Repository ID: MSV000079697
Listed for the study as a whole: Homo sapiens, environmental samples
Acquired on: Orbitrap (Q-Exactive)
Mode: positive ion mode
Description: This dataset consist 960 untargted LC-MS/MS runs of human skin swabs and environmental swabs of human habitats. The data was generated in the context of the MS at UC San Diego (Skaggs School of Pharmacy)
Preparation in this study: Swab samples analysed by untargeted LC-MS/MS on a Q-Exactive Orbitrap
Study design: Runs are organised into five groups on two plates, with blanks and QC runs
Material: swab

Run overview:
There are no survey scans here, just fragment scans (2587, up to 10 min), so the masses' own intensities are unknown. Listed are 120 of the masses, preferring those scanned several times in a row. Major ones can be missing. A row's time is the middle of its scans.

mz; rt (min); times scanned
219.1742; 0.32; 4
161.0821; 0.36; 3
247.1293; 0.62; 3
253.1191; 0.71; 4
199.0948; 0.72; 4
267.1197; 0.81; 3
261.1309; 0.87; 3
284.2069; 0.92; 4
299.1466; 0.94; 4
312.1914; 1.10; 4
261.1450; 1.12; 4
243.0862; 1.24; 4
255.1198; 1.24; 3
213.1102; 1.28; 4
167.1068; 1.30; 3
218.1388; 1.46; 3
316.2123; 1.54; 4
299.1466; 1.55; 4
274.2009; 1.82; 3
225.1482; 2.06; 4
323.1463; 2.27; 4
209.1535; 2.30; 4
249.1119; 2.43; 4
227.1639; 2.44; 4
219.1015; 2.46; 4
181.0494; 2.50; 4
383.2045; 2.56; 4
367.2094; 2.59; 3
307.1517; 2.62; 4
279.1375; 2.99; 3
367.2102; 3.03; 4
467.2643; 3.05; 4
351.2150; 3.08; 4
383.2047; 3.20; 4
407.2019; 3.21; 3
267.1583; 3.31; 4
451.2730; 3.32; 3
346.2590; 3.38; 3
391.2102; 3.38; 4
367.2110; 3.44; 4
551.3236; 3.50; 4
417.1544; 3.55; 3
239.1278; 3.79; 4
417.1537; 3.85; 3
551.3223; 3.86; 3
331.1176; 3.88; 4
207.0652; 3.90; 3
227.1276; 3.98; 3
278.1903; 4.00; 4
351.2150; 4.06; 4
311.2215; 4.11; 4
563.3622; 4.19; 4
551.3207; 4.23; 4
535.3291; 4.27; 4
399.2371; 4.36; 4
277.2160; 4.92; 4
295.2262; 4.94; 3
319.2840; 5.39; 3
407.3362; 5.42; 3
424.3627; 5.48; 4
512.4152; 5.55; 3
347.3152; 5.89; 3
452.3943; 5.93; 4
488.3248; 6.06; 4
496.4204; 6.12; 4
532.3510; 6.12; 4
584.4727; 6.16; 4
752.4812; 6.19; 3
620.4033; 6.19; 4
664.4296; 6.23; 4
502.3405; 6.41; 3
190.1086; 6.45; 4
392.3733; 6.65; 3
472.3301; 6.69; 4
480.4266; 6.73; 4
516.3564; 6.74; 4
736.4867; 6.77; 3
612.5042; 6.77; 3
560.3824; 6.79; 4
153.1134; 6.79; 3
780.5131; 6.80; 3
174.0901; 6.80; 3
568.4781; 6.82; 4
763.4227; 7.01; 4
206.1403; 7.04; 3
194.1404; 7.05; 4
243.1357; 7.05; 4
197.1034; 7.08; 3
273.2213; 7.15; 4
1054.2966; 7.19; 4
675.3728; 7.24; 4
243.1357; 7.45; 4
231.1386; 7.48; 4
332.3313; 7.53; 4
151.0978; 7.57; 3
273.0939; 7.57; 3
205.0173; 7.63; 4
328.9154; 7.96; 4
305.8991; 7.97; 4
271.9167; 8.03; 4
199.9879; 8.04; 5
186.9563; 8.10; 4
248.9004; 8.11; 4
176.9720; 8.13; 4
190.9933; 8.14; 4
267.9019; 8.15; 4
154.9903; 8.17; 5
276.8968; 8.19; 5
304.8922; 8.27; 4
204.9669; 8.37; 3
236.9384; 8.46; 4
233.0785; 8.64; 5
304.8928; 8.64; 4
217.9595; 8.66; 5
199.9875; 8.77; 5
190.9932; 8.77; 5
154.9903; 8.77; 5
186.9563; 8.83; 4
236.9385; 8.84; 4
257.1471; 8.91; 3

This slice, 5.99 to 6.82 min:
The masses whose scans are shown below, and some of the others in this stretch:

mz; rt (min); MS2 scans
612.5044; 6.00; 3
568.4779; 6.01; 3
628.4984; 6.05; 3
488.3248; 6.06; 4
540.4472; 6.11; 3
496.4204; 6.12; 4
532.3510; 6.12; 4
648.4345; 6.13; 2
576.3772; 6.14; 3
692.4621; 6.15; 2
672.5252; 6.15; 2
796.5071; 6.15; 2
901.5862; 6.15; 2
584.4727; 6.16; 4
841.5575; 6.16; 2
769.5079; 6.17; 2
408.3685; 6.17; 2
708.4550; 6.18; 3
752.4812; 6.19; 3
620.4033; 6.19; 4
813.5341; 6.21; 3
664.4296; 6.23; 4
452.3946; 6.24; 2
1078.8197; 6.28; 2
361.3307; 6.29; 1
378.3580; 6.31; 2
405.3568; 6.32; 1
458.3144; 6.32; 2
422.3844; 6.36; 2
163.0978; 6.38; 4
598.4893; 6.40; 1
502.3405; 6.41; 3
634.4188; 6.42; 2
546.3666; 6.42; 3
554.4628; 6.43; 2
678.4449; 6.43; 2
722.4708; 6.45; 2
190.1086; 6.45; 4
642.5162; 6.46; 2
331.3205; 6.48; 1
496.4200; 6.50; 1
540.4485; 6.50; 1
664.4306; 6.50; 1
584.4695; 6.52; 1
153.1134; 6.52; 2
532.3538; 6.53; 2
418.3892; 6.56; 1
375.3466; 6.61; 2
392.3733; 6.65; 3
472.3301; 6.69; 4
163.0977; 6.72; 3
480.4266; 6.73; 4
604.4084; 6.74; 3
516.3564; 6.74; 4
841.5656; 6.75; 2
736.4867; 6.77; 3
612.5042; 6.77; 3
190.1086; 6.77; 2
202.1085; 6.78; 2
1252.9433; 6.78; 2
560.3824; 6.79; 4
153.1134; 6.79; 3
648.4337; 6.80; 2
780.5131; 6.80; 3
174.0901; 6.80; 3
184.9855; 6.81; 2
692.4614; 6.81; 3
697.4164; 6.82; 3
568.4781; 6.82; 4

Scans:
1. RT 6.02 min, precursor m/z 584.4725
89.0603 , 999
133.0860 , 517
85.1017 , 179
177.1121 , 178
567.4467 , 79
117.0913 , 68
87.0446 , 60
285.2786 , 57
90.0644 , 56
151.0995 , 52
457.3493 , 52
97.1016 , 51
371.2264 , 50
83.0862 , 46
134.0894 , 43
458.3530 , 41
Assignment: Ion formula C30H66NO9+; adduct and structure open. Class: Organooxygen compounds.
Peak formulas, by exact mass:
m/z 567.4467 C30H63O9+ (loss of NH3)
m/z 371.2264 C16H35O9+
m/z 285.2786 C18H37O2+
m/z 177.1121 C8H17O4+
m/z 133.0860 C6H13O3+
m/z 117.0913 C6H13O2+
m/z 97.1016 C7H13+
m/z 89.0603 C4H9O2+
m/z 87.0446 C4H7O2+
m/z 85.1017 C6H13+
m/z 83.0862 C6H11+

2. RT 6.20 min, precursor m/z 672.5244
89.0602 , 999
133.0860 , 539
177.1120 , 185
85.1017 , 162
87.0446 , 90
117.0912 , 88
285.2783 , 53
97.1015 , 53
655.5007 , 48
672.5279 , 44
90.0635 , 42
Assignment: C34H74NO11+; most likely C34H70O11 as [M+NH4]+. No structure assigned. Class: Organooxygen compounds.
Candidates for C34H70O11 [M+NH4]+, with the chance of each:
CCCCCCCCCCCCCCOCCOCCOCCOCCOCCOCCOCCOCCOCCOCCO, p=50%
something else, p=50%
Peak formulas, by exact mass:
m/z 672.5279 C34H74NO11+ precursor
m/z 655.5007 C34H71O11+ (loss of NH3)
m/z 285.2783 C18H37O2+
m/z 177.1120 C8H17O4+
m/z 133.0860 C6H13O3+
m/z 117.0912 C6H13O2+
m/z 97.1015 C7H13+
m/z 89.0602 C4H9O2+
m/z 87.0446 C4H7O2+
m/z 85.1017 C6H13+

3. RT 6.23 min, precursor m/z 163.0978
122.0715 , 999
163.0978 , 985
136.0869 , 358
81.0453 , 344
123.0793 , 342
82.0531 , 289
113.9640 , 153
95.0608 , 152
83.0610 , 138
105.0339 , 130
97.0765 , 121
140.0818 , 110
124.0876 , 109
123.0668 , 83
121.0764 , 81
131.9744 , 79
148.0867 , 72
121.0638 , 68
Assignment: Ion formula C8H11N4+; adduct and structure open.
Peak formulas, by exact mass:
m/z 163.0978 C8H11N4+ precursor
m/z 136.0869 C7H10N3+ (loss of HCN)
m/z 124.0876 C6H10N3+ (loss of C2HN)
m/z 123.0793 C6H9N3+•
m/z 123.0668 C5H7N4+ (loss of C3H4)
m/z 122.0715 C6H8N3+ (loss of C2H3N)
m/z 121.0764 C7H9N2+ (loss of CH2N2)
m/z 97.0765 C5H9N2+ (loss of C3H2N2)
m/z 95.0608 C5H7N2+ (loss of C3H4N2)
m/z 83.0610 C4H7N2+ (loss of C4H4N2)
m/z 81.0453 C4H5N2+ (loss of C4H6N2)

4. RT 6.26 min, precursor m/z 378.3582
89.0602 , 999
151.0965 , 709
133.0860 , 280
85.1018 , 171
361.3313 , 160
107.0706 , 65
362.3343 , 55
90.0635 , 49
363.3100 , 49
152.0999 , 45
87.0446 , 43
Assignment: Tentatively 2-[2-(2-pentadecoxyethoxy)ethoxy]ethanol, CCCCCCCCCCCCCCCOCCOCCOCCO or a related isomer (C21H44O4, [M+NH4]+). Class: Organooxygen compounds.
Peak formulas, by exact mass:
m/z 361.3313 C21H45O4+ (loss of NH3)
m/z 151.0965 C6H15O4+
m/z 107.0706 C4H11O3+
m/z 87.0446 C4H7O2+
m/z 85.1018 C6H13+

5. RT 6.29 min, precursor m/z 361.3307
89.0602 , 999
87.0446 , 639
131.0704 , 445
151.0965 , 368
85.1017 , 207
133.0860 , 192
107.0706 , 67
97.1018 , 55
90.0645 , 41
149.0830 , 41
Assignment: Appears at about the same time as scan 4, and together they fit one molecule, C21H44O4, as [M+NH4]+ there and [M+H]+ here. The ion is then C21H45O4+.
Peak formulas, by exact mass:
m/z 151.0965 C6H15O4+
m/z 131.0704 C6H11O3+
m/z 107.0706 C4H11O3+
m/z 97.1018 C7H13+
m/z 87.0446 C4H7O2+
m/z 85.1017 C6H13+

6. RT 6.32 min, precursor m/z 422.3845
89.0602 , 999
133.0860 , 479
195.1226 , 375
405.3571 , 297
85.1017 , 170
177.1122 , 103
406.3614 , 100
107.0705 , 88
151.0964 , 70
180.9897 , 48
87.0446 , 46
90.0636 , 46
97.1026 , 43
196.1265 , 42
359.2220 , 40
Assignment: Tentatively 2-[2-[2-(2-pentadecoxyethoxy)ethoxy]ethoxy]ethanol, CCCCCCCCCCCCCCCOCCOCCOCCOCCO or a related isomer (C23H48O5, [M+NH4]+). Class: Organooxygen compounds.
Peak formulas, by exact mass:
m/z 405.3571 C23H49O5+ (loss of NH3)
m/z 195.1226 C8H19O5+
m/z 151.0964 C6H15O4+
m/z 107.0705 C4H11O3+
m/z 87.0446 C4H7O2+
m/z 85.1017 C6H13+

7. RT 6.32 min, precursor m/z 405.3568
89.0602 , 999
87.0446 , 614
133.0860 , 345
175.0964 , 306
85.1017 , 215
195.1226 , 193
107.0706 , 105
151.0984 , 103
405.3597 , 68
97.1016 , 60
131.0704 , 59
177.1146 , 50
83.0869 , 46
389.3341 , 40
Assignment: Comes out with scan 6, and together they fit one molecule, C23H48O5, as [M+NH4]+ there and [M+H]+ here. So this ion is probably C23H49O5+.
Candidates for C23H48O5 [M+H]+, with the chance of each:
2-[2-[2-(2-pentadecoxyethoxy)ethoxy]ethoxy]ethanol, CCCCCCCCCCCCCCCOCCOCCOCCOCCO, p=39%
CC(C)CCCC(C)CCCC(C)CCOCCOCCOCCOCCO, p=8%
something else, p=53%
Peak formulas, by exact mass:
m/z 405.3597 C23H49O5+ precursor
m/z 195.1226 C8H19O5+
m/z 175.0964 C8H15O4+
m/z 131.0704 C6H11O3+
m/z 107.0706 C4H11O3+
m/z 97.1016 C7H13+
m/z 87.0446 C4H7O2+
m/z 85.1017 C6H13+

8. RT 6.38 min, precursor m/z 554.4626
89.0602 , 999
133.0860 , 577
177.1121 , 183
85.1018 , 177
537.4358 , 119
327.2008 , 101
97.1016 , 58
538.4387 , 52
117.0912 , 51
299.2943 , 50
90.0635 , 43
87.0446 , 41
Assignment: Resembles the [M+NH4]+ spectrum of Polidocanol (CCCCCCCCCCCCOCCOCCOCCOCCOCCOCCOCCOCCOCCO, m/z 600.4681); the precursor differs by -CH2O2. Ion C29H64NO8+, neutral C29H60O8. The scaffold is a hypothesis.
Peak formulas, by exact mass:
m/z 537.4358 C29H61O8+ (loss of NH3)
m/z 327.2008 C14H31O8+
m/z 117.0912 C6H13O2+
m/z 97.1016 C7H13+
m/z 87.0446 C4H7O2+
m/z 85.1018 C6H13+

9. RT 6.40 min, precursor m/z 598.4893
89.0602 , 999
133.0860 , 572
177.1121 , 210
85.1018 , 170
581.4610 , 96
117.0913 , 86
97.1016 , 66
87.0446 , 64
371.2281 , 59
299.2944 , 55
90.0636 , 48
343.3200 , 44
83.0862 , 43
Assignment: Ion formula C31H68NO9+; adduct and structure open. Class: Organooxygen compounds.
Peak formulas, by exact mass:
m/z 581.4610 C31H65O9+ (loss of NH3)
m/z 371.2281 C16H35O9+
m/z 299.2944 C19H39O2+
m/z 117.0913 C6H13O2+
m/z 97.1016 C7H13+
m/z 87.0446 C4H7O2+
m/z 85.1018 C6H13+
m/z 83.0862 C6H11+

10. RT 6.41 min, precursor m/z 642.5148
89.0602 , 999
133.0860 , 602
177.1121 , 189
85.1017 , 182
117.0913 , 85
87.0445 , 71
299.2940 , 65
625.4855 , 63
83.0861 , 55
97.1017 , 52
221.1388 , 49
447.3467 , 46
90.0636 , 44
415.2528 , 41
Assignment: Ion formula C33H72NO10+; adduct and structure open. Class: Organooxygen compounds.
Peak formulas, by exact mass:
m/z 415.2528 C18H39O10+
m/z 299.2940 C19H39O2+
m/z 221.1388 C10H21O5+
m/z 177.1121 C8H17O4+
m/z 133.0860 C6H13O3+
m/z 117.0913 C6H13O2+
m/z 97.1017 C7H13+
m/z 89.0602 C4H9O2+
m/z 87.0445 C4H7O2+
m/z 85.1017 C6H13+
m/z 83.0861 C6H11+

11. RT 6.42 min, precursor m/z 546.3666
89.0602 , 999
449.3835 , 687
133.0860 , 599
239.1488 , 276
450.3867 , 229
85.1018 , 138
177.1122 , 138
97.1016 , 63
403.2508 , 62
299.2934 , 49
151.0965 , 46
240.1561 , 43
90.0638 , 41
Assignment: C25H56NO9S+; most likely C25H52O9S as [M+NH4]+. No structure assigned. Class: Organic sulfuric acids and derivatives.
Candidates for C25H52O9S [M+NH4]+, with the chance of each:
CCCCCCCCCCCCCCCOCCOCCOCCOCCOCCOS(=O)(=O)O, p=47%
something else, p=53%
Peak formulas, by exact mass:
m/z 449.3835 C25H53O6+ (loss of H3NO3S)
m/z 299.2934 C19H39O2+
m/z 239.1488 C10H23O6+
m/z 177.1122 C8H17O4+
m/z 151.0965 C6H15O4+
m/z 133.0860 C6H13O3+
m/z 97.1016 C7H13+
m/z 89.0602 C4H9O2+
m/z 85.1018 C6H13+

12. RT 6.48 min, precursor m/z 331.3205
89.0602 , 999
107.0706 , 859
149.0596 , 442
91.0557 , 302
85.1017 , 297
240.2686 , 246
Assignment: Ion formula C20H43O3+; adduct and structure open. May be an in-source fragment.
Peak formulas, by exact mass:
m/z 107.0706 C4H11O3+
m/z 85.1017 C6H13+

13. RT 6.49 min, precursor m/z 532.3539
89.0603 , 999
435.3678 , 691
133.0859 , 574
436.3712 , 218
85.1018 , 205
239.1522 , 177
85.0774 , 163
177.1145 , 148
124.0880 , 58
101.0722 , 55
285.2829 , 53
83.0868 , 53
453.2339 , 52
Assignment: Fragments with one fitting formula: 133.0859 C6H13O3+, 89.0603 C4H9O2+, 85.1018 C6H13+. No formula scored well. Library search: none.

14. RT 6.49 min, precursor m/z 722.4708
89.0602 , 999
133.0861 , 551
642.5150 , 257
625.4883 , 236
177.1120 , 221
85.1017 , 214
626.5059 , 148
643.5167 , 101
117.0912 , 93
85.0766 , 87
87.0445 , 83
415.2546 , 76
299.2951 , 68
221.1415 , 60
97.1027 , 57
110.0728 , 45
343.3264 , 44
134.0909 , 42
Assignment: Mass differences fit SO3 to 642.5150. Fragments with one fitting formula: 133.0861 C6H13O3+, 117.0912 C6H13O2+, 89.0602 C4H9O2+, 87.0445 C4H7O2+, 85.1017 C6H13+, 85.0766 C4H9N2+. No formula scored well. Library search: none.

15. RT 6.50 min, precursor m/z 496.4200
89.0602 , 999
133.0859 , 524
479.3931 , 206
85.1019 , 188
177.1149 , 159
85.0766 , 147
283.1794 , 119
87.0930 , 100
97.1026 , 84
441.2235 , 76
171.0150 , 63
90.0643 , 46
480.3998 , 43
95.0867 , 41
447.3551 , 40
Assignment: Mass differences fit NH3 to 479.3931. Fragments with one fitting formula: 133.0859 C6H13O3+, 89.0602 C4H9O2+, 85.1019 C6H13+, 85.0766 C4H9N2+. No formula scored well. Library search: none.

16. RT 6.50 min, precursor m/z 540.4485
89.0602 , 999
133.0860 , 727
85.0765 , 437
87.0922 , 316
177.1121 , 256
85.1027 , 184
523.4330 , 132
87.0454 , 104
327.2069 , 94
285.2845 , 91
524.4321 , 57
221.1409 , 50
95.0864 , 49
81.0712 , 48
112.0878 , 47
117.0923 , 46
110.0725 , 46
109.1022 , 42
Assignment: C28H62NO8+; most likely C28H58O8 as [M+NH4]+. No structure assigned. A better scan would help confirm this.
Candidates for C28H58O8 [M+NH4]+, with the chance of each:
CCCCCCCCCCCCCCOCCOCCOCCOCCOCCOCCOCCO, p=33%
something else, p=67%
Peak formulas, by exact mass:
m/z 95.0864 C7H11+

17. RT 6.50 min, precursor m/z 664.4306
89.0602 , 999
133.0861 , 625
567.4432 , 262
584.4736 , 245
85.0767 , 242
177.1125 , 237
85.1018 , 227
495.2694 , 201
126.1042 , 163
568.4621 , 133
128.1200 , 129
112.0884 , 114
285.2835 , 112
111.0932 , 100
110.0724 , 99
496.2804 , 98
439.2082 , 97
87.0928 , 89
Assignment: Tentative composition C30H66NO12S+. The call may need more than this one scan.
Candidates for C30H62O12S [M+NH4]+, with the chance of each:
CCCCCCCCCCCCCCOCCOCCOCCOCCOCCOCCOCCOCCOS(=O)(=O)O, p=36%
something else, p=64%
Peak formulas, by exact mass:
m/z 177.1125 C8H17O4+
m/z 133.0861 C6H13O3+
m/z 89.0602 C4H9O2+
m/z 85.1018 C6H13+

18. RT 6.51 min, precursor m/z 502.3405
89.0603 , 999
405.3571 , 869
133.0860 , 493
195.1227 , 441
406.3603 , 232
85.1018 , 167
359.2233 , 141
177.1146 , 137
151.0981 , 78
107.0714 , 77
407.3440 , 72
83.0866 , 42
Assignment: Tentatively CCCCCCCCCCCCCCCOCCOCCOCCOCCOS(=O)(=O)O or a related isomer (C23H48O8S, [M+NH4]+). Class: Organic sulfuric acids and derivatives.
Peak formulas, by exact mass:
m/z 405.3571 C23H49O5+ (loss of H3NO3S)
m/z 195.1227 C8H19O5+
m/z 177.1146 C11H15NO+•
m/z 133.0860 C6H13O3+
m/z 89.0603 C4H9O2+
m/z 85.1018 C6H13+
m/z 83.0866 C6H11+

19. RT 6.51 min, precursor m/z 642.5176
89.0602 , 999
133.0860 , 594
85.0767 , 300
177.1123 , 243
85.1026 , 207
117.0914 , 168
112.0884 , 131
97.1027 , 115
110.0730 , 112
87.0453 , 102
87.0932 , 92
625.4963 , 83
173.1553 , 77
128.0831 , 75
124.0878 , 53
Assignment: C33H72NO10+; most likely C33H68O10 as [M+NH4]+. No structure assigned. Class: Organooxygen compounds. A better scan would help confirm this.
Candidates for C33H68O10 [M+NH4]+, with the chance of each:
CCCCCCCCCCCCCCCOCCOCCOCCOCCOCCOCCOCCOCCOCCO, p=41%
something else, p=59%
Peak formulas, by exact mass:
m/z 177.1123 C8H17O4+
m/z 133.0860 C6H13O3+
m/z 117.0914 C6H13O2+
m/z 89.0602 C4H9O2+

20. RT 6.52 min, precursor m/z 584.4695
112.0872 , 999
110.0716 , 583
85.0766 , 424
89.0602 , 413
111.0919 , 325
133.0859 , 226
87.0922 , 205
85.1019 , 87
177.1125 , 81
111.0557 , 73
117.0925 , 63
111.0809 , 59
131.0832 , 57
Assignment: Fragments with one fitting formula: 133.0859 C6H13O3+, 111.0919 C6H11N2+, 111.0809 C7H11O+, 111.0557 C5H7N2O+, 89.0602 C4H9O2+, 87.0922 C4H11N2+, 85.1019 C6H13+, 85.0766 C4H9N2+. No formula scored well. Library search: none.

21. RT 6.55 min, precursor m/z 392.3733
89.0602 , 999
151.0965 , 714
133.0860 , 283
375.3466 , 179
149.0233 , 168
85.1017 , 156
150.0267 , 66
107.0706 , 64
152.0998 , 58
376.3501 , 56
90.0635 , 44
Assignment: Likely 2-[2-(2-hexadecoxyethoxy)ethoxy]ethanol, CCCCCCCCCCCCCCCCOCCOCCOCCO or a close isomer (C22H46O4, [M+NH4]+). Class: Organooxygen compounds.
Peak formulas, by exact mass:
m/z 375.3466 C22H47O4+ (loss of NH3)
m/z 151.0965 C6H15O4+
m/z 107.0706 C4H11O3+
m/z 85.1017 C6H13+

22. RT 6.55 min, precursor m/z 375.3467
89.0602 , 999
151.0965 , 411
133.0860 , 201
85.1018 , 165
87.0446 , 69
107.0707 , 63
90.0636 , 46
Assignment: Appears at about the same time as scan 21, and together they fit one molecule, C22H46O4, as [M+NH4]+ there and [M+H]+ here. So this ion is probably C22H47O4+.
Peak formulas, by exact mass:
m/z 151.0965 C6H15O4+
m/z 107.0707 C4H11O3+
m/z 87.0446 C4H7O2+
m/z 85.1018 C6H13+

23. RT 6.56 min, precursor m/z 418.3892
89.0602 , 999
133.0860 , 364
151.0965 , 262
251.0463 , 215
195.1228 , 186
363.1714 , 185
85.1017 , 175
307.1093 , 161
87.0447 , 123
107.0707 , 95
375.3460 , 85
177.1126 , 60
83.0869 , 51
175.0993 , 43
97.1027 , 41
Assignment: Ion formula C24H52NO4+; adduct and structure open. Another ion of the same compound would help confirm this.
Peak formulas, by exact mass:
m/z 375.3460 C22H47O4+ (loss of C2H5N)
m/z 151.0965 C6H15O4+
m/z 107.0707 C4H11O3+
m/z 87.0447 C4H7O2+
m/z 85.1017 C6H13+

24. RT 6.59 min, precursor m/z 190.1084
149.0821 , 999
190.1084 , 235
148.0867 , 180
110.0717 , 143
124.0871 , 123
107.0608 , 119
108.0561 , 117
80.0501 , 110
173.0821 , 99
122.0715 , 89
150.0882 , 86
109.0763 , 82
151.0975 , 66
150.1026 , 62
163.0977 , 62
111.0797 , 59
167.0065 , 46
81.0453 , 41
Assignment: Ion formula C9H12N5+; adduct and structure open.
Peak formulas, by exact mass:
m/z 190.1084 C9H12N5+ precursor
m/z 173.0821 C9H9N4+ (loss of NH3)
m/z 163.0977 C8H11N4+ (loss of HCN)
m/z 151.0975 C7H11N4+ (loss of C2HN)
m/z 150.1026 C8H12N3+ (loss of CN2)
m/z 149.0821 C7H9N4+ (loss of C2H3N)
m/z 148.0867 C8H10N3+ (loss of CH2N2)
m/z 124.0871 C6H10N3+ (loss of C3H2N2)
m/z 122.0715 C6H8N3+ (loss of C3H4N2)
m/z 110.0717 C5H8N3+ (loss of C4H4N2)
m/z 109.0763 C6H9N2+ (loss of C3H3N3)
m/z 108.0561 C5H6N3+ (loss of C4H6N2)
m/z 107.0608 C6H7N2+ (loss of C3H5N3)
m/z 81.0453 C4H5N2+
m/z 80.0501 C5H6N+

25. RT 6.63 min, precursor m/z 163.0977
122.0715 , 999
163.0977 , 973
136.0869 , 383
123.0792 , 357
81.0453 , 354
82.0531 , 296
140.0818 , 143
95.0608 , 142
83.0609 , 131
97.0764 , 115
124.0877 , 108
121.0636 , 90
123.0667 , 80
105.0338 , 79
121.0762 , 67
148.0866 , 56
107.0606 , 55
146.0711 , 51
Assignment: Ion formula C8H11N4+; adduct and structure open.
Peak formulas, by exact mass:
m/z 163.0977 C8H11N4+ precursor
m/z 146.0711 C8H8N3+ (loss of NH3)
m/z 136.0869 C7H10N3+ (loss of HCN)
m/z 124.0877 C6H10N3+ (loss of C2HN)
m/z 123.0792 C6H9N3+•
m/z 123.0667 C5H7N4+ (loss of C3H4)
m/z 122.0715 C6H8N3+ (loss of C2H3N)
m/z 121.0762 C7H9N2+ (loss of CH2N2)
m/z 107.0606 C6H7N2+ (loss of C2H4N2)
m/z 97.0764 C5H9N2+ (loss of C3H2N2)
m/z 95.0608 C5H7N2+ (loss of C3H4N2)
m/z 83.0609 C4H7N2+ (loss of C4H4N2)
m/z 81.0453 C4H5N2+ (loss of C4H6N2)

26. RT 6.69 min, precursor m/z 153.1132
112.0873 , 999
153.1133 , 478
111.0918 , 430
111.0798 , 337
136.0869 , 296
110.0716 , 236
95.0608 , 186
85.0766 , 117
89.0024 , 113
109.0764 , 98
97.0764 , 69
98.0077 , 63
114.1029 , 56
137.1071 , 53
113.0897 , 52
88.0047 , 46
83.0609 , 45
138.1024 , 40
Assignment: Ion formula C7H13N4+; adduct and structure open.
Peak formulas, by exact mass:
m/z 153.1133 C7H13N4+ precursor
m/z 136.0869 C7H10N3+ (loss of NH3)
m/z 114.1029 C5H12N3+ (loss of C2HN)
m/z 112.0873 C5H10N3+ (loss of C2H3N)
m/z 111.0918 C6H11N2+ (loss of CH2N2)
m/z 110.0716 C5H8N3+ (loss of C2H5N)
m/z 109.0764 C6H9N2+ (loss of CH4N2)
m/z 97.0764 C5H9N2+ (loss of C2H4N2)
m/z 95.0608 C5H7N2+ (loss of C2H6N2)
m/z 85.0766 C4H9N2+ (loss of C3H4N2)
m/z 83.0609 C4H7N2+ (loss of C3H6N2)

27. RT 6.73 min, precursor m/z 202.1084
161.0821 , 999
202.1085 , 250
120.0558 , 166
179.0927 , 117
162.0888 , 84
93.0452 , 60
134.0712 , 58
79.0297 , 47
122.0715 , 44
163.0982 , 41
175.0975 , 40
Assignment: Ion formula C10H12N5+; adduct and structure open.
Peak formulas, by exact mass:
m/z 202.1085 C10H12N5+ precursor
m/z 175.0975 C9H11N4+ (loss of HCN)
m/z 163.0982 C8H11N4+ (loss of C2HN)
m/z 161.0821 C8H9N4+ (loss of C2H3N)
m/z 134.0712 C7H8N3+ (loss of C3H4N2)
m/z 122.0715 C6H8N3+ (loss of C4H4N2)
m/z 120.0558 C6H6N3+ (loss of C4H6N2)
m/z 93.0452 C5H5N2+
m/z 79.0297 C4H3N2+

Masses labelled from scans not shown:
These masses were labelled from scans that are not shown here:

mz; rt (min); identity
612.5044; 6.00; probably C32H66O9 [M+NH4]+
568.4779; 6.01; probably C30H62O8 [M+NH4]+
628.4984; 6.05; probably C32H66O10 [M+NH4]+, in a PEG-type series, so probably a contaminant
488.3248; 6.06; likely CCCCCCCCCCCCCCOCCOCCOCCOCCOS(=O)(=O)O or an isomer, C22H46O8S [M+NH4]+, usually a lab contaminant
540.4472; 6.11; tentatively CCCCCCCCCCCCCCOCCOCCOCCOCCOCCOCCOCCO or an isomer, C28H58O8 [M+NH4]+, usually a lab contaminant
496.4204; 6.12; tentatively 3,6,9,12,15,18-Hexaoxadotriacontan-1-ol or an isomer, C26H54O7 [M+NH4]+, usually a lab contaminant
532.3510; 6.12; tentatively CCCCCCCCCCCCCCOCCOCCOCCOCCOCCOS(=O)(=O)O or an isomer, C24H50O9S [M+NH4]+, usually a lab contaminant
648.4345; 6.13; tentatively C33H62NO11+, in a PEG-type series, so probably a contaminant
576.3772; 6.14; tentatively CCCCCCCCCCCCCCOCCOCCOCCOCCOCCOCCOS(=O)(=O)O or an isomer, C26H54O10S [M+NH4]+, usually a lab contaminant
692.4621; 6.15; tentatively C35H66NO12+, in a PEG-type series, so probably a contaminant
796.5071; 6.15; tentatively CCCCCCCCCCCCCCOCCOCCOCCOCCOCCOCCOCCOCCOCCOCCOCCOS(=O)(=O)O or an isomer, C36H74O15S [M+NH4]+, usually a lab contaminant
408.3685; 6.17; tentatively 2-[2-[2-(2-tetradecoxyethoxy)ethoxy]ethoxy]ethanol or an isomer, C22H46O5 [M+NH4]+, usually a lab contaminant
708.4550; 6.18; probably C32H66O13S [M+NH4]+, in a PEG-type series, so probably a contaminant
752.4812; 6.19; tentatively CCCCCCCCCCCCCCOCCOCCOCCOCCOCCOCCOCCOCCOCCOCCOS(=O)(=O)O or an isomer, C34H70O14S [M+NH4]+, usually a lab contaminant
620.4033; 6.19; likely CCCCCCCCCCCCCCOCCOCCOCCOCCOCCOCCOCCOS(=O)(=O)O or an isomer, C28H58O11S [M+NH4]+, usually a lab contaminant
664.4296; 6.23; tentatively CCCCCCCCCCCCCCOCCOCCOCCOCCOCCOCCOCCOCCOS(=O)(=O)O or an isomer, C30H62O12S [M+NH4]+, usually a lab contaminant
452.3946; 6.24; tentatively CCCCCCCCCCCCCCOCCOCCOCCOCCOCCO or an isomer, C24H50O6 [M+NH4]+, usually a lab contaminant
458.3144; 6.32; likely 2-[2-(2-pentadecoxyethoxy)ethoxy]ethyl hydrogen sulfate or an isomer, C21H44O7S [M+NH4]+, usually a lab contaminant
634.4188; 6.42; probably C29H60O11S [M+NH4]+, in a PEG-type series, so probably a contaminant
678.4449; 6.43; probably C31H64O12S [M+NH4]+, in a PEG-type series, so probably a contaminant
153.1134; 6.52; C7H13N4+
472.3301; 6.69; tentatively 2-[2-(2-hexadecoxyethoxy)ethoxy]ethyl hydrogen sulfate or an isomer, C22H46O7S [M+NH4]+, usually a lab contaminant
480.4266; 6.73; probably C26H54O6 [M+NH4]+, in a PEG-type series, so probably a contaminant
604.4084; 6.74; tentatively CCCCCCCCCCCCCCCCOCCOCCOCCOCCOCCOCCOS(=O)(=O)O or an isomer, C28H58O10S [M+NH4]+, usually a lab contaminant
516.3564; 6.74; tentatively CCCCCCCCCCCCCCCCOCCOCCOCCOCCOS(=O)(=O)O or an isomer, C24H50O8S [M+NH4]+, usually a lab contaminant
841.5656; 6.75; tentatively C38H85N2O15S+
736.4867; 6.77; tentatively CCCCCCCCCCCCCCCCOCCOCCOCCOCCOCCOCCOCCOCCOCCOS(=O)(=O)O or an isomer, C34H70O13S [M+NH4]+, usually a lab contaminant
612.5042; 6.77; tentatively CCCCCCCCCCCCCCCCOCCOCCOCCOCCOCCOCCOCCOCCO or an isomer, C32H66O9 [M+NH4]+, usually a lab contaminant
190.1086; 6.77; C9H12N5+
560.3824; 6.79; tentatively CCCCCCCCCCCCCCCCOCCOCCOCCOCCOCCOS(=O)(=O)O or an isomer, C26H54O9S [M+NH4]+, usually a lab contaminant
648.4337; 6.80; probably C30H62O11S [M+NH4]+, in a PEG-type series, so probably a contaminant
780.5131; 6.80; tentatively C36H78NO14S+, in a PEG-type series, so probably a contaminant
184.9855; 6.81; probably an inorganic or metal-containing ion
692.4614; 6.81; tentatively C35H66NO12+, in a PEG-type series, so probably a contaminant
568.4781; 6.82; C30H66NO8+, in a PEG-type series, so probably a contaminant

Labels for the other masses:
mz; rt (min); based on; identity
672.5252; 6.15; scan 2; probably C34H70O11 [M+NH4]+, in a PEG-type series, so probably a contaminant
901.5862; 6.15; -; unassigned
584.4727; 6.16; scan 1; C30H66NO9+, in a PEG-type series, so probably a contaminant
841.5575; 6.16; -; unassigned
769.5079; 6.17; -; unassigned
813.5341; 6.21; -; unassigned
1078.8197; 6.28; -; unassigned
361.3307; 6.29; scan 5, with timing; probably [M+H]+ of the molecule that gives 378.3580 (tentatively 2-[2-(2-pentadecoxyethoxy)ethoxy]ethanol or an isomer), usually a lab contaminant
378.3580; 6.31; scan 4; tentatively 2-[2-(2-pentadecoxyethoxy)ethoxy]ethanol or an isomer, C21H44O4 [M+NH4]+, usually a lab contaminant
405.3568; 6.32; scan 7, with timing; probably [M+H]+ of the molecule that gives 422.3844 (C23H48O5), usually a lab contaminant
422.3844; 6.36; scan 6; tentatively 2-[2-[2-(2-pentadecoxyethoxy)ethoxy]ethoxy]ethanol or an isomer, C23H48O5 [M+NH4]+, usually a lab contaminant
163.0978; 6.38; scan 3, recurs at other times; C8H11N4+ (perhaps background, or a peak's tail)
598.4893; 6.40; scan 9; C31H68NO9+, in a PEG-type series, so probably a contaminant
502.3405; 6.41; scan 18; tentatively CCCCCCCCCCCCCCCOCCOCCOCCOCCOS(=O)(=O)O or an isomer, C23H48O8S [M+NH4]+, usually a lab contaminant
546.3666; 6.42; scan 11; probably C25H52O9S [M+NH4]+, in a PEG-type series, so probably a contaminant
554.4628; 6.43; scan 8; probably C29H60O8 [M+NH4]+, in a PEG-type series, so probably a contaminant
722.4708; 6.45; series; likely a PEG-type polymer or detergent, one of a series with steps of C2H4O
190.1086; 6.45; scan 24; C9H12N5+
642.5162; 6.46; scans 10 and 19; probably C33H68O10 [M+NH4]+, in a PEG-type series, so probably a contaminant
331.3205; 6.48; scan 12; C20H43O3+
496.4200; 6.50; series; likely a PEG-type polymer or detergent, one of a series with steps of C2H4O
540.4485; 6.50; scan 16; probably C28H58O8 [M+NH4]+, in a PEG-type series, so probably a contaminant
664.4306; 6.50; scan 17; tentatively C30H66NO12S+
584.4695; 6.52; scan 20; unassigned
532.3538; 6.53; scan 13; unassigned
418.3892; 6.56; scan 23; probably C24H52NO4+
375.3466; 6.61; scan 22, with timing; probably [M+H]+ of the molecule that gives 392.3733 (likely 2-[2-(2-hexadecoxyethoxy)ethoxy]ethanol or an isomer), usually a lab contaminant
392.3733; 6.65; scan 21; likely 2-[2-(2-hexadecoxyethoxy)ethoxy]ethanol or an isomer, C22H46O4 [M+NH4]+, usually a lab contaminant
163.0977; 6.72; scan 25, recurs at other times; C8H11N4+ (perhaps background, or a peak's tail)
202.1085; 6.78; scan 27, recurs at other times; C10H12N5+ (perhaps background, or a peak's tail)
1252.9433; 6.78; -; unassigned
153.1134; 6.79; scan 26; C7H13N4+
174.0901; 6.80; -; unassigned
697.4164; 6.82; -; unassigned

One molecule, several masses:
- At 6.31 min, 2 masses probably come from one molecule, tentatively 2-[2-(2-pentadecoxyethoxy)ethoxy]ethanol or an isomer (C21H44O4), usually a lab contaminant: 378.3580 [M+NH4]+ and 361.3307 [M+H]+.
- At 6.36 min, 2 masses probably come from one molecule, tentatively 2-[2-[2-(2-pentadecoxyethoxy)ethoxy]ethoxy]ethanol or an isomer (C23H48O5), usually a lab contaminant: 422.3844 [M+NH4]+ and 405.3568 [M+H]+.
- At 6.65 min, 2 masses probably come from one molecule, likely 2-[2-(2-hexadecoxyethoxy)ethoxy]ethanol or an isomer (C22H46O4), usually a lab contaminant: 392.3733 [M+NH4]+ and 375.3466 [M+H]+.